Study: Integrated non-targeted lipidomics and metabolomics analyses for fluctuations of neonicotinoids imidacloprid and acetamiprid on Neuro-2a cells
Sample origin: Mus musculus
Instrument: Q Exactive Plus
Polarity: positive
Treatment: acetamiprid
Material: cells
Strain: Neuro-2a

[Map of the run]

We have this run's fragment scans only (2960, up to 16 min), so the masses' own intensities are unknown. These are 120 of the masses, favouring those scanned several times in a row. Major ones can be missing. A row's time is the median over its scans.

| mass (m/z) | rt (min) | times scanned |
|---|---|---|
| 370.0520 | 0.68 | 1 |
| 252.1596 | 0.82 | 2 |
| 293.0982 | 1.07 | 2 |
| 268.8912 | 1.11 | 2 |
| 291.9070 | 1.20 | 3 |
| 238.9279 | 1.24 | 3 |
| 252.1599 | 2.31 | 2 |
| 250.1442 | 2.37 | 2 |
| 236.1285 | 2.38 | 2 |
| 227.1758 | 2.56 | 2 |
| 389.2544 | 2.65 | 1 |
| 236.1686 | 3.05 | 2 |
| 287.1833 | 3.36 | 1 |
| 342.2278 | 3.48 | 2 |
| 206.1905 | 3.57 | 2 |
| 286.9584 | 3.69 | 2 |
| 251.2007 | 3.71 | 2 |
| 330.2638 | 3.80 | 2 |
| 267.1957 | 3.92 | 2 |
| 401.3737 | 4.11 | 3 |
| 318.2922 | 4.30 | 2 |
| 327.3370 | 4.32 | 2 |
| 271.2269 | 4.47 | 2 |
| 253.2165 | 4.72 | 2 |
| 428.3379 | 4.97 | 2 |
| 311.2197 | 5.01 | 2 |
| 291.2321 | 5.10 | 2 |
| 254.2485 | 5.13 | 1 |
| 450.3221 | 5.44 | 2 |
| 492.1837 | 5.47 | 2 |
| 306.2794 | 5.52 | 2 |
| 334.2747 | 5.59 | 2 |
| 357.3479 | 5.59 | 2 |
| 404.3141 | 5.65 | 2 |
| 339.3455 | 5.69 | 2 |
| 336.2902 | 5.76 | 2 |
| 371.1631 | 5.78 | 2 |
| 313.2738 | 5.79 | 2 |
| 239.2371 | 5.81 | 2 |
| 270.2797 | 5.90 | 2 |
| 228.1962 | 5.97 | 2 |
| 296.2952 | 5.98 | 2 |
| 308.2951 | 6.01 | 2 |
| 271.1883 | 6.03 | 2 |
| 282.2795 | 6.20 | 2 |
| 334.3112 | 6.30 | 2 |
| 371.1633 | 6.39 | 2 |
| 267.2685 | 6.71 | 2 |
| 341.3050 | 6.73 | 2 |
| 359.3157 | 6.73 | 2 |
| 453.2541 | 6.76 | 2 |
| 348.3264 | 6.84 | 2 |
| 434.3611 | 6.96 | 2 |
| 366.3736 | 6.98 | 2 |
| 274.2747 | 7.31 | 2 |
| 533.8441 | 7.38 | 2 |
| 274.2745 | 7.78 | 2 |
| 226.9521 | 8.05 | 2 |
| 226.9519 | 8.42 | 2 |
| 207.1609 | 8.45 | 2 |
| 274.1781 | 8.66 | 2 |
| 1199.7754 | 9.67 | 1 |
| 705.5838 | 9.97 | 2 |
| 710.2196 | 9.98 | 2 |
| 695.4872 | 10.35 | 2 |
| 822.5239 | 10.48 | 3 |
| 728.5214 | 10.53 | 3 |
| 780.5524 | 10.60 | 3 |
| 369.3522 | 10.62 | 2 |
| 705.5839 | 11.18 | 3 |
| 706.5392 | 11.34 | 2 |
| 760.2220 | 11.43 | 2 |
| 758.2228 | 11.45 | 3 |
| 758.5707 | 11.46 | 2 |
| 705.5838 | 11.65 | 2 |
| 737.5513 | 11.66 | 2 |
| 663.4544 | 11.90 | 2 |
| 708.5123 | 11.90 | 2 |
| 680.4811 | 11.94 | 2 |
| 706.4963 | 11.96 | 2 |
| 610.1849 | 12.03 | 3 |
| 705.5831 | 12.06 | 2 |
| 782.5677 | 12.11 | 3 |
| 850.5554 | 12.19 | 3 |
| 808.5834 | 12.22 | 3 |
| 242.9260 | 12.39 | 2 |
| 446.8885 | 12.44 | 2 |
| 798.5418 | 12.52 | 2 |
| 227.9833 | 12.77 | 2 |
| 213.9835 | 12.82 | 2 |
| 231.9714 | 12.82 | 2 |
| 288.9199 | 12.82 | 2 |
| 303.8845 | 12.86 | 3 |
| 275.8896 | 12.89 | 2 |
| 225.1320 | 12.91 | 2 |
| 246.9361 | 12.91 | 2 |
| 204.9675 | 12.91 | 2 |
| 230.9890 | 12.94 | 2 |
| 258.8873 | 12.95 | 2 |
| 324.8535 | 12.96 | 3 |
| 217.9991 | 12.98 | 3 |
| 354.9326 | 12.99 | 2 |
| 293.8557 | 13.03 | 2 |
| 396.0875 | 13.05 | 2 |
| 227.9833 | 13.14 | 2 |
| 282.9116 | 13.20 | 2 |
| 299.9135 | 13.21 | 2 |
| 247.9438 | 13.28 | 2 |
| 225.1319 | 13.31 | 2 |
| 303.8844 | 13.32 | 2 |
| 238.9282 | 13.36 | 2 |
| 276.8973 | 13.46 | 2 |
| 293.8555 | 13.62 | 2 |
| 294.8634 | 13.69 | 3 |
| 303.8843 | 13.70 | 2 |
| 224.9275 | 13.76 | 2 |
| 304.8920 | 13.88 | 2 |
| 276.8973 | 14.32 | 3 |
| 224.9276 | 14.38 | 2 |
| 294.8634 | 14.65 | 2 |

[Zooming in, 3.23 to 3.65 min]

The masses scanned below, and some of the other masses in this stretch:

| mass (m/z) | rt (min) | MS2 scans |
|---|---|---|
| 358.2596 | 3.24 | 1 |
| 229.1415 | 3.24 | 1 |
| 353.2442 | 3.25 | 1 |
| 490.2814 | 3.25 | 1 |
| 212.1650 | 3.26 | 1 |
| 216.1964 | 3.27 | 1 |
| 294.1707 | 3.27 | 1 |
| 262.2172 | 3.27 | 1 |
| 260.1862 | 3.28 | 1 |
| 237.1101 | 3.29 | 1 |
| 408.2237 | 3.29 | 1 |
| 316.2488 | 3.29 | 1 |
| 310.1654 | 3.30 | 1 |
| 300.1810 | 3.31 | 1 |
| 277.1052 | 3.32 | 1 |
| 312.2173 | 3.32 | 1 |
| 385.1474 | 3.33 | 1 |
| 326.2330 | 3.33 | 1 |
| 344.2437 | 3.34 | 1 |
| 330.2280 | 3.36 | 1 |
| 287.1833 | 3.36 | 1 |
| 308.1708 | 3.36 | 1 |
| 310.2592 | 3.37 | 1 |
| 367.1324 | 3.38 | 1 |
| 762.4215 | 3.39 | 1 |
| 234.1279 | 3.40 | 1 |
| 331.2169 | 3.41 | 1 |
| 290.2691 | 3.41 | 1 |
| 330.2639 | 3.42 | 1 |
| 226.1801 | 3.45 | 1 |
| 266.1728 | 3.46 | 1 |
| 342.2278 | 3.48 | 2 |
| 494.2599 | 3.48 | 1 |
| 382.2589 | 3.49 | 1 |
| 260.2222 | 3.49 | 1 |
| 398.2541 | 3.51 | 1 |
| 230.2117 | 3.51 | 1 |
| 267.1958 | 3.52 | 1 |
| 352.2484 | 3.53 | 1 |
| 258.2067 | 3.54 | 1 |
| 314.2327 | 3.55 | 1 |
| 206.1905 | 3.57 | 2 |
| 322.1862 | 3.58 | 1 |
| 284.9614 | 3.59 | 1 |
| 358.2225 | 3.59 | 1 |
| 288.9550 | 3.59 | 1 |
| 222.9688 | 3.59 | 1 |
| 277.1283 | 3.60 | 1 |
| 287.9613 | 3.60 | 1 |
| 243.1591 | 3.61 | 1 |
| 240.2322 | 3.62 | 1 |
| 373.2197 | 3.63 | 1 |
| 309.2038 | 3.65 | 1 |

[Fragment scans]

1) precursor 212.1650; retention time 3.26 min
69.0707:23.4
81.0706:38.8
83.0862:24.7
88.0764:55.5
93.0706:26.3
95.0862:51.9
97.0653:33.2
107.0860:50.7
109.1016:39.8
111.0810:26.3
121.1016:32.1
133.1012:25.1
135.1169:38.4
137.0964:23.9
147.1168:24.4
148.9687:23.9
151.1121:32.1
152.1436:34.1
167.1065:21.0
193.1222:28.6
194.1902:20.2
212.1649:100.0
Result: Composition C12H22NO2+; not identified further. (p = 0.90).
Fragment ions:
- 69.0707 C5H9+
- 81.0706 C6H9+
- 83.0862 C6H11+
- 93.0706 C7H9+
- 95.0862 C7H11+
- 97.0653 C6H9O+
- 107.0860 C8H11+
- 109.1016 C8H13+
- 111.0810 C7H11O+
- 121.1016 C9H13+ loss of C3H9NO2
- 133.1012 C10H13+
- 135.1169 C10H15+ loss of C2H7NO2
- 137.0964 C9H13O+ loss of C3H9NO
- 147.1168 C11H15+
- 151.1121 C10H15O+ loss of C2H7NO
- 152.1436 C10H18N+ loss of C2H4O2
- 167.1065 C10H15O2+ loss of C2H7N
- 212.1649 C12H22NO2+ (precursor)

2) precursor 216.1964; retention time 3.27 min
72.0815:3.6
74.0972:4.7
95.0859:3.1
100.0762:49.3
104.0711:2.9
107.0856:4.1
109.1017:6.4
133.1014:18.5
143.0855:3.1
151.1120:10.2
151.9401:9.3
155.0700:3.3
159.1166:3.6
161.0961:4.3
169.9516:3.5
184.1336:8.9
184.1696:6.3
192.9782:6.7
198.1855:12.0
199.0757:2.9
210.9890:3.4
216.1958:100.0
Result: Tentative composition C12H26NO2+. This scan alone may not settle the call. (p = 0.79).
Fragment ions:
- 95.0859 C7H11+
- 107.0856 C8H11+
- 109.1017 C8H13+
- 184.1696 C11H22NO+ loss of CH4O
- 198.1855 C12H24NO+ loss of H2O
- 216.1958 C12H26NO2+ (precursor)

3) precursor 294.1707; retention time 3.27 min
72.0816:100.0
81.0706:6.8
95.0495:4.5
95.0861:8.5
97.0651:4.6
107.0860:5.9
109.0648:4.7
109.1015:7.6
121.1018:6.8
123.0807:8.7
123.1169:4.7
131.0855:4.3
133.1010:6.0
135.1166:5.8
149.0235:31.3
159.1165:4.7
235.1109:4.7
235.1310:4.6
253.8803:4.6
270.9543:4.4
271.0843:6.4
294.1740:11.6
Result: Formula candidates: C16H24NO4+ 0.73. Assuming C16H24NO4+: fragments: 159.1165 C12H15+, 149.0235 C8H5O3+, 135.1166 C10H15+, 133.1010 C10H13+, 131.0855 C10H11+, 123.1169 C9H15+, 123.0807 C8H11O+, 121.1018 C9H13+, 109.1015 C8H13+, 109.0648 C7H9O+, 107.0860 C8H11+, 97.0651 C6H9O+, 95.0861 C7H11+, 95.0495 C6H7O+, 81.0706 C6H9+, 72.0816 C4H10N+.

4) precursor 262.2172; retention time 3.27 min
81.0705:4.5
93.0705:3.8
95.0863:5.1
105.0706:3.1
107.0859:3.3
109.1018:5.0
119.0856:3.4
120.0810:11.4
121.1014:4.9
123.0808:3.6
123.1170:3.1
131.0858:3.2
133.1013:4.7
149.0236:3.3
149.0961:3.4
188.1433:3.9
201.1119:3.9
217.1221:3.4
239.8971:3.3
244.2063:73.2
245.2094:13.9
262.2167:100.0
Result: Tentative composition C17H28NO+. This scan alone may not settle the call. (p = 0.77).
Fragment ions:
- 81.0705 C6H9+
- 93.0705 C7H9+
- 95.0863 C7H11+
- 105.0706 C8H9+
- 107.0859 C8H11+
- 109.1018 C8H13+
- 119.0856 C9H11+
- 120.0810 C8H10N+
- 121.1014 C9H13+
- 123.0808 C8H11O+
- 123.1170 C9H15+
- 131.0858 C10H11+
- 133.1013 C10H13+
- 149.0961 C10H13O+
- 188.1433 C13H18N+ loss of C4H10O
- 244.2063 C17H26N+ loss of H2O
- 262.2167 C17H28NO+ (precursor)

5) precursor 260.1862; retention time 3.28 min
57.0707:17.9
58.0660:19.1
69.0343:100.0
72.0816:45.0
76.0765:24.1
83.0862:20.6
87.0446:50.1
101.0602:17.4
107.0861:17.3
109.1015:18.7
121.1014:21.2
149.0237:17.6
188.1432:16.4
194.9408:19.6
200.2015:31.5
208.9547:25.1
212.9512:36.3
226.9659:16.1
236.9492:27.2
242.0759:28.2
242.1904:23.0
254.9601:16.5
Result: Tentative composition C13H26NO4+. This spectrum alone may not be enough to confirm it. (p = 0.68).
Fragment ions:
- 57.0707 C4H9+
- 58.0660 C3H8N+
- 69.0343 C4H5O+
- 72.0816 C4H10N+
- 76.0765 C3H10NO+
- 83.0862 C6H11+
- 87.0446 C4H7O2+
- 101.0602 C5H9O2+
- 107.0861 C8H11+
- 109.1015 C8H13+
- 121.1014 C9H13+
- 188.1432 C13H18N+

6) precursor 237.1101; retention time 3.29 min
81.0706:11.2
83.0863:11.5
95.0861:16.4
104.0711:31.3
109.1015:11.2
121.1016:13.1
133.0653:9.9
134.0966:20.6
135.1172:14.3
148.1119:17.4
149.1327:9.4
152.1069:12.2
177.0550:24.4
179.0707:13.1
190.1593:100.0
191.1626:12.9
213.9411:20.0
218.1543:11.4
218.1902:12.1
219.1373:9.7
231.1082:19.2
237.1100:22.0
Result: Tentative composition C11H18NaO4+. This spectrum alone may not be enough to confirm it.

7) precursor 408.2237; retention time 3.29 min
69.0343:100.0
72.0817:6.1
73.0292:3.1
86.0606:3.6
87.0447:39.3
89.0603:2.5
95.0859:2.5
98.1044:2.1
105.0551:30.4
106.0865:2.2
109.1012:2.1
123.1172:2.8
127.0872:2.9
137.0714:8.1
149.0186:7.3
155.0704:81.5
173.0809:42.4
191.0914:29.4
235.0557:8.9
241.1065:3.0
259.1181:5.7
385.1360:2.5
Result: C18H34NO9+; most likely C18H30O9 as [M+NH4]+. No structure assigned. (p = 0.87). Class: Carboxylic acids and derivatives. This scan alone may not settle the call.
Fragment ions:
- 69.0343 C4H5O+
- 87.0447 C4H7O2+
- 105.0551 C4H9O3+
- 155.0704 C8H11O3+
- 173.0809 C8H13O4+
- 191.0914 C8H15O5+
- 259.1181 C12H19O6+
Structure candidates for C18H30O9 [M+NH4]+, most likely first:
- CCOC(=O)CC(C)OC(=O)CC(C)OC(=O)CC(C)OC(=O)CC(C)O (in silico): 17%
- something else: 83%

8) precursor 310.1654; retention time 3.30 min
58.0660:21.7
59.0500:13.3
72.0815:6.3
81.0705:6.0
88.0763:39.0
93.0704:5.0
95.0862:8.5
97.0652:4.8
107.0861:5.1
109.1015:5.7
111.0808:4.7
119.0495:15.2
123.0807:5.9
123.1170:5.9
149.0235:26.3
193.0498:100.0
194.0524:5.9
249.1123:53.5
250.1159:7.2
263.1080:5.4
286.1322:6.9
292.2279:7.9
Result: Formula candidates: C16H24NO5+ 0.77. Assuming C16H24NO5+: peaks explained: 249.1123 C14H17O4+, 193.0498 C10H9O4+, 149.0235 C8H5O3+, 123.1170 C9H15+, 123.0807 C8H11O+, 119.0495 C8H7O+, 111.0808 C7H11O+, 109.1015 C8H13+, 107.0861 C8H11+, 97.0652 C6H9O+, 95.0862 C7H11+, 93.0704 C7H9+, 88.0763 C4H10NO+, 81.0705 C6H9+, 72.0815 C4H10N+, 59.0500 C3H7O+, 58.0660 C3H8N+.

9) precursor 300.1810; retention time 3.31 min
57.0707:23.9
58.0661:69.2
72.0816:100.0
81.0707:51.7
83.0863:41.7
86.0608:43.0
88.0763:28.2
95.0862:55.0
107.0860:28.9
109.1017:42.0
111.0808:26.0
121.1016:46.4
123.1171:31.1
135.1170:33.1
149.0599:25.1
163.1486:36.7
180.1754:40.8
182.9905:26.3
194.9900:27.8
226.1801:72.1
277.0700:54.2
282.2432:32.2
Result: Tentative composition C15H26NO5+. This spectrum alone may not be enough to confirm it. (p = 0.72).
Fragment ions:
- 57.0707 C4H9+
- 81.0707 C6H9+
- 83.0863 C6H11+
- 95.0862 C7H11+
- 107.0860 C8H11+
- 109.1017 C8H13+
- 111.0808 C7H11O+
- 121.1016 C9H13+
- 123.1171 C9H15+
- 135.1170 C10H15+
- 149.0599 C9H9O2+
- 163.1486 C12H19+
- 180.1754 C12H22N+
- 226.1801 C13H24NO2+ loss of C2H2O3

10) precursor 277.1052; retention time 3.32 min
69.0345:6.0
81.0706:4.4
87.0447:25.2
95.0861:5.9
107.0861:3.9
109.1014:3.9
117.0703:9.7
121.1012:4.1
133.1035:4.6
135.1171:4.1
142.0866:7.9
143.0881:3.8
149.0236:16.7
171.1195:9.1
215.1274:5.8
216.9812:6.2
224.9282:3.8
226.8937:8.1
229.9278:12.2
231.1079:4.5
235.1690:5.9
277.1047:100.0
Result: Tentative composition C13H18NaO5+. This ion alone may not settle the call. (p = 0.51).
Fragment ions:
- 69.0345 C4H5O+
- 81.0706 C6H9+
- 87.0447 C4H7O2+
- 95.0861 C7H11+
- 107.0861 C8H11+
- 109.1014 C8H13+
- 117.0703 C9H9+
- 121.1012 C9H13+
- 135.1171 C10H15+
- 149.0236 C8H5O3+
- 277.1047 C13H18NaO5+ (precursor)

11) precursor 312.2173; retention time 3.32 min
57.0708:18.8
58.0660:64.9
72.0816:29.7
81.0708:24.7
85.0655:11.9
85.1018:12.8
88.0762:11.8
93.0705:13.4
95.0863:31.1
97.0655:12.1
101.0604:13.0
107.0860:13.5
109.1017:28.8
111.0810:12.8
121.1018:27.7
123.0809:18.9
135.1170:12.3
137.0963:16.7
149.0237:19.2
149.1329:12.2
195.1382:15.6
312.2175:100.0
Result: Tentative composition C17H30NO4+. (p = 0.59).
Fragment ions:
- 57.0708 C4H9+
- 81.0708 C6H9+
- 85.0655 C5H9O+
- 85.1018 C6H13+
- 93.0705 C7H9+
- 95.0863 C7H11+
- 97.0655 C6H9O+
- 101.0604 C5H9O2+
- 107.0860 C8H11+
- 109.1017 C8H13+
- 111.0810 C7H11O+
- 121.1018 C9H13+
- 123.0809 C8H11O+
- 135.1170 C10H15+
- 137.0963 C9H13O+
- 149.0237 C8H5O3+
- 149.1329 C11H17+
- 195.1382 C12H19O2+
- 312.2175 C17H30NO4+ (precursor)

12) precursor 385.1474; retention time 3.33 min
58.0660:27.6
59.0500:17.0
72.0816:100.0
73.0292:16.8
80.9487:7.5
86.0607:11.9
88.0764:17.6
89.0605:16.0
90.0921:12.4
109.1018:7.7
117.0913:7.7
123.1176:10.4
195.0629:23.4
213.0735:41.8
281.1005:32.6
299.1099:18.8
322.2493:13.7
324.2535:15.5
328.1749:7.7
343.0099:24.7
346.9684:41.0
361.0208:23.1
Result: Composition C16H26NaO9+; not identified further. This scan alone may not settle the call. Much of the strong signal is not assigned to this ion.

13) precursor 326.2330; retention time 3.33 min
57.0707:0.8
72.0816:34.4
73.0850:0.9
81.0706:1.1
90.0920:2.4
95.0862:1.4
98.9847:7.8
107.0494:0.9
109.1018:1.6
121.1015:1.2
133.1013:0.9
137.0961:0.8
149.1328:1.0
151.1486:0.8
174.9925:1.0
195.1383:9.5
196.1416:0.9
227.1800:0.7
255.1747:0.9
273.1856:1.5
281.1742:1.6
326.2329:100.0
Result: Formula candidates: C18H32NO4+ 0.74. Assuming C18H32NO4+: fragments: 273.1856 C18H25O2+, 195.1383 C12H19O2+, 109.1018 C8H13+, 95.0862 C7H11+, 90.0920 C4H12NO+, 72.0816 C4H10N+.

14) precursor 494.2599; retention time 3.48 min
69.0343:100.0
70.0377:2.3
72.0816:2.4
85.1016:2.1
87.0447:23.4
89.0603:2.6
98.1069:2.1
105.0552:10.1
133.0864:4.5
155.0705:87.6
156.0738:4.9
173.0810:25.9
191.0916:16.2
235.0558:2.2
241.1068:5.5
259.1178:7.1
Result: C22H40NO11+; most likely C22H36O11 as [M+NH4]+. No structure assigned. (p = 0.82). Class: Carboxylic acids and derivatives.
Fragment ions:
- 69.0343 C4H5O+
- 87.0447 C4H7O2+
- 105.0552 C4H9O3+
- 133.0864 C6H13O3+
- 155.0705 C8H11O3+
- 173.0810 C8H13O4+
- 191.0916 C8H15O5+
- 259.1178 C12H19O6+
Structure candidates for C22H36O11 [M+NH4]+, most likely first:
- CCOC(=O)CC(C)OC(=O)CC(C)OC(=O)CC(C)OC(=O)CC(C)OC(=O)CC(C)O (in silico): 19%
- something else: 81%

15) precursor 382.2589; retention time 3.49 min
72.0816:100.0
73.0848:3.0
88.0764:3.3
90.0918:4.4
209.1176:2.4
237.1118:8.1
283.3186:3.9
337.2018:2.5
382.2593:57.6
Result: Tentative composition C21H36NO5+. (p = 0.62).
Fragment ions:
- 72.0816 C4H10N+
- 90.0918 C4H12NO+
- 382.2593 C21H36NO5+ (precursor)

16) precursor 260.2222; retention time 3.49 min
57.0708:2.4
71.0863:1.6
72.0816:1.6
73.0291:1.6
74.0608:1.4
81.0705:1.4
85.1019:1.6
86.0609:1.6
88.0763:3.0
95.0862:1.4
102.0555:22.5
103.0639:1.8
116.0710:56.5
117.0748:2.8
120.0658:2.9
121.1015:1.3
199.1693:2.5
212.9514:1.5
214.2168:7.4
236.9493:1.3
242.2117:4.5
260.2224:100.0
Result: C14H30NO3+; most likely C14H29NO3 as [M+H]+. No structure assigned. (p = 0.86).
Fragment ions:
- 57.0708 C4H9+
- 88.0763 C4H10NO+
- 102.0555 C4H8NO2+
- 116.0710 C5H10NO2+
- 120.0658 C4H10NO3+
- 199.1693 C12H23O2+ loss of C2H7NO
- 214.2168 C13H28NO+ loss of CH2O2
- 242.2117 C14H28NO2+ loss of H2O
- 260.2224 C14H30NO3+ (precursor)

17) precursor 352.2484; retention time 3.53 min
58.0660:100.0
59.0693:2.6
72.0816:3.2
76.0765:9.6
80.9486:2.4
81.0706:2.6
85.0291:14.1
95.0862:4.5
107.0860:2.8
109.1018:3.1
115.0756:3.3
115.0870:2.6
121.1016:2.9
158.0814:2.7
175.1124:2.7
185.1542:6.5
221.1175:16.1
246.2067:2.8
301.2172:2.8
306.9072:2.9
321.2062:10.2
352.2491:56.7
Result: Composition C20H34NO4+; not identified further. (p = 0.99).
Fragment ions:
- 58.0660 C3H8N+
- 76.0765 C3H10NO+
- 85.0291 C4H5O2+
- 95.0862 C7H11+
- 185.1542 C11H21O2+
- 221.1175 C13H17O3+
- 321.2062 C19H29O4+ loss of CH5N
- 352.2491 C20H34NO4+ (precursor)

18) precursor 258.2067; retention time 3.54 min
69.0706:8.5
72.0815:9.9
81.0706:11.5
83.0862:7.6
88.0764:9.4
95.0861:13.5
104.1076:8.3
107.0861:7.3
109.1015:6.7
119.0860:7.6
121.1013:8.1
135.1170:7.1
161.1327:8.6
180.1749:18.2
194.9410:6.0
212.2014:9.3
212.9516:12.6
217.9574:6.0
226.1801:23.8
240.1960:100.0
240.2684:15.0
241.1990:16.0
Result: Composition C14H28NO3+; not identified further. (p = 0.99).
Fragment ions:
- 69.0706 C5H9+
- 72.0815 C4H10N+
- 81.0706 C6H9+
- 83.0862 C6H11+
- 88.0764 C4H10NO+
- 95.0861 C7H11+
- 104.1076 C5H14NO+
- 107.0861 C8H11+
- 109.1015 C8H13+
- 119.0860 C9H11+
- 121.1013 C9H13+
- 135.1170 C10H15+
- 161.1327 C12H17+
- 180.1749 C12H22N+ loss of C2H6O3
- 212.2014 C13H26NO+ loss of CH2O2
- 226.1801 C13H24NO2+ loss of CH4O
- 240.1960 C14H26NO2+ loss of H2O

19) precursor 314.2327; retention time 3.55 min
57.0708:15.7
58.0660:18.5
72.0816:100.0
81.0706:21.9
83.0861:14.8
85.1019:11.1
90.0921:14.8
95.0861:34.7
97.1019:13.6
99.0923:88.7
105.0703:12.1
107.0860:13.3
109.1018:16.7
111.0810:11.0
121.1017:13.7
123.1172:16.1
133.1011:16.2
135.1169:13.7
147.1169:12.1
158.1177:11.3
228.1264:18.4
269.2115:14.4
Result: Tentative composition C17H32NO4+. (p = 0.80).
Fragment ions:
- 57.0708 C4H9+
- 58.0660 C3H8N+
- 72.0816 C4H10N+
- 81.0706 C6H9+
- 83.0861 C6H11+
- 85.1019 C6H13+
- 90.0921 C4H12NO+
- 95.0861 C7H11+
- 97.1019 C7H13+
- 105.0703 C8H9+
- 107.0860 C8H11+
- 109.1018 C8H13+
- 111.0810 C7H11O+
- 121.1017 C9H13+
- 123.1172 C9H15+
- 133.1011 C10H13+
- 135.1169 C10H15+
- 147.1169 C11H15+
- 158.1177 C8H16NO2+
- 269.2115 C16H29O3+ loss of CH3NO

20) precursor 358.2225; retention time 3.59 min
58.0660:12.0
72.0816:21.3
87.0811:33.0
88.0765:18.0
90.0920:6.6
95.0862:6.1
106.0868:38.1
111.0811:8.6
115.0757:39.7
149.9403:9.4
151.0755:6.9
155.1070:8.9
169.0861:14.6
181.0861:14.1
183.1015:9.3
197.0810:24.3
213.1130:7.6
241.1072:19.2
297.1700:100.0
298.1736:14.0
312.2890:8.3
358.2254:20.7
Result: Tentative composition C18H32NO6+. (p = 0.54).
Fragment ions:
- 58.0660 C3H8N+
- 72.0816 C4H10N+
- 87.0811 C5H11O+
- 88.0765 C4H10NO+
- 90.0920 C4H12NO+
- 95.0862 C7H11+
- 106.0868 C4H12NO2+
- 111.0811 C7H11O+
- 115.0757 C6H11O2+
- 151.0755 C9H11O2+
- 155.1070 C9H15O2+
- 169.0861 C9H13O3+
- 181.0861 C10H13O3+
- 183.1015 C10H15O3+
- 197.0810 C10H13O4+
- 213.1130 C11H17O4+
- 241.1072 C12H17O5+
- 297.1700 C16H25O5+ loss of C2H7NO
- 358.2254 C18H32NO6+ (precursor)

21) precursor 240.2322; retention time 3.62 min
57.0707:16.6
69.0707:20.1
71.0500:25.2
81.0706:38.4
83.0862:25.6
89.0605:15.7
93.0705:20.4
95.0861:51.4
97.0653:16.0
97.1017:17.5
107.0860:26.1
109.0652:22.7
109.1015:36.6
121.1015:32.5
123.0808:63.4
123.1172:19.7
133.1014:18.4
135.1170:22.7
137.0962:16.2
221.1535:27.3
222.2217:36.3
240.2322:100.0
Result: Composition C15H30NO+; not identified further. (p = 1.00).
Fragment ions:
- 57.0707 C4H9+
- 69.0707 C5H9+
- 71.0500 C4H7O+
- 81.0706 C6H9+
- 83.0862 C6H11+
- 93.0705 C7H9+
- 95.0861 C7H11+
- 97.0653 C6H9O+
- 97.1017 C7H13+
- 107.0860 C8H11+
- 109.0652 C7H9O+
- 109.1015 C8H13+
- 121.1015 C9H13+
- 123.0808 C8H11O+
- 123.1172 C9H15+
- 222.2217 C15H28N+ loss of H2O
- 240.2322 C15H30NO+ (precursor)

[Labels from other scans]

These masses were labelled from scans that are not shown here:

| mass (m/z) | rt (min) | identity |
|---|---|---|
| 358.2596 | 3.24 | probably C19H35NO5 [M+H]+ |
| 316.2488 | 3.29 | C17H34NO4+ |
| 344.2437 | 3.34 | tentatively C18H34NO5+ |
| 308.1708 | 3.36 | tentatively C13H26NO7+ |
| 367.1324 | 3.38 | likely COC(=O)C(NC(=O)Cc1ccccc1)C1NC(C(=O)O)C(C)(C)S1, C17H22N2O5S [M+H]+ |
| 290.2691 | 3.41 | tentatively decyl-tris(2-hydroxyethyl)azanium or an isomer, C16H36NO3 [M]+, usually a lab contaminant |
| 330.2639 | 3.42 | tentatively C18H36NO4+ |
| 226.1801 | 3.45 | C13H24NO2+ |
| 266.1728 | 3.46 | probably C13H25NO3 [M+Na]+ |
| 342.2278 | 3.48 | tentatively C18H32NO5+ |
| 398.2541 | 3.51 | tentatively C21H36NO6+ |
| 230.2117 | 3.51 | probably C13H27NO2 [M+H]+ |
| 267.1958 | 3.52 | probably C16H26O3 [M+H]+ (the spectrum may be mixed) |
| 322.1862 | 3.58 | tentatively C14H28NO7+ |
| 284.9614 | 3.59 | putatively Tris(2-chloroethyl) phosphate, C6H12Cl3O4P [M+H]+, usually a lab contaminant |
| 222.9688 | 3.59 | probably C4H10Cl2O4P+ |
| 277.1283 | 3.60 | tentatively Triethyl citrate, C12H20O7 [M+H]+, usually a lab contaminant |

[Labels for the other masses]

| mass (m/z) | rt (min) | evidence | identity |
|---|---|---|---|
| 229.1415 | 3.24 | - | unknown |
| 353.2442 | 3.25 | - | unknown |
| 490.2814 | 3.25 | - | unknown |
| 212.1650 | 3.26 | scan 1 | C12H22NO2+ |
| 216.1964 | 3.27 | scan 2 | tentatively C12H26NO2+ |
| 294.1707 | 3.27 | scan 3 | unknown |
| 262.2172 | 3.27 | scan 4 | tentatively C17H28NO+ |
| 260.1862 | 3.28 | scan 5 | tentatively C13H26NO4+ |
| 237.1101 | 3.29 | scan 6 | tentatively C11H18NaO4+ |
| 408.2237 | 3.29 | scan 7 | probably C18H30O9 [M+NH4]+ |
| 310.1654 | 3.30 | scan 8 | unknown |
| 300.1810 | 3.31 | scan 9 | tentatively C15H26NO5+ |
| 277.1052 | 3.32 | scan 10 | tentatively C13H18NaO5+ |
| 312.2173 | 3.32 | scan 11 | tentatively C17H30NO4+ |
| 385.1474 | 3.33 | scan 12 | probably C16H26NaO9+ (the spectrum may be mixed) |
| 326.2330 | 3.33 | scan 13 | unknown |
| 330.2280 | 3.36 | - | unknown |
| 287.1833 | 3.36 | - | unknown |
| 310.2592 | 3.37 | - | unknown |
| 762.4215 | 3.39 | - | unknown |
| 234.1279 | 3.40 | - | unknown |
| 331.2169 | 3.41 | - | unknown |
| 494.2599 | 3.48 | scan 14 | probably C22H36O11 [M+NH4]+ |
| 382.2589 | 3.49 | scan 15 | tentatively C21H36NO5+ |
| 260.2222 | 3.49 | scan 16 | probably C14H29NO3 [M+H]+ |
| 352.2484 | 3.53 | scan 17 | C20H34NO4+ |
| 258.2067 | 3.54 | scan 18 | C14H28NO3+ |
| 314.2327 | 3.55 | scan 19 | tentatively C17H32NO4+ |
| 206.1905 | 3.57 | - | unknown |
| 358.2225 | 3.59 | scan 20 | tentatively C18H32NO6+ |
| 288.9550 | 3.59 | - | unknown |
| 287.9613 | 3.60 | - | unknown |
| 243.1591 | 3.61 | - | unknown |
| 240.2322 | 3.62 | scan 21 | C15H30NO+ |
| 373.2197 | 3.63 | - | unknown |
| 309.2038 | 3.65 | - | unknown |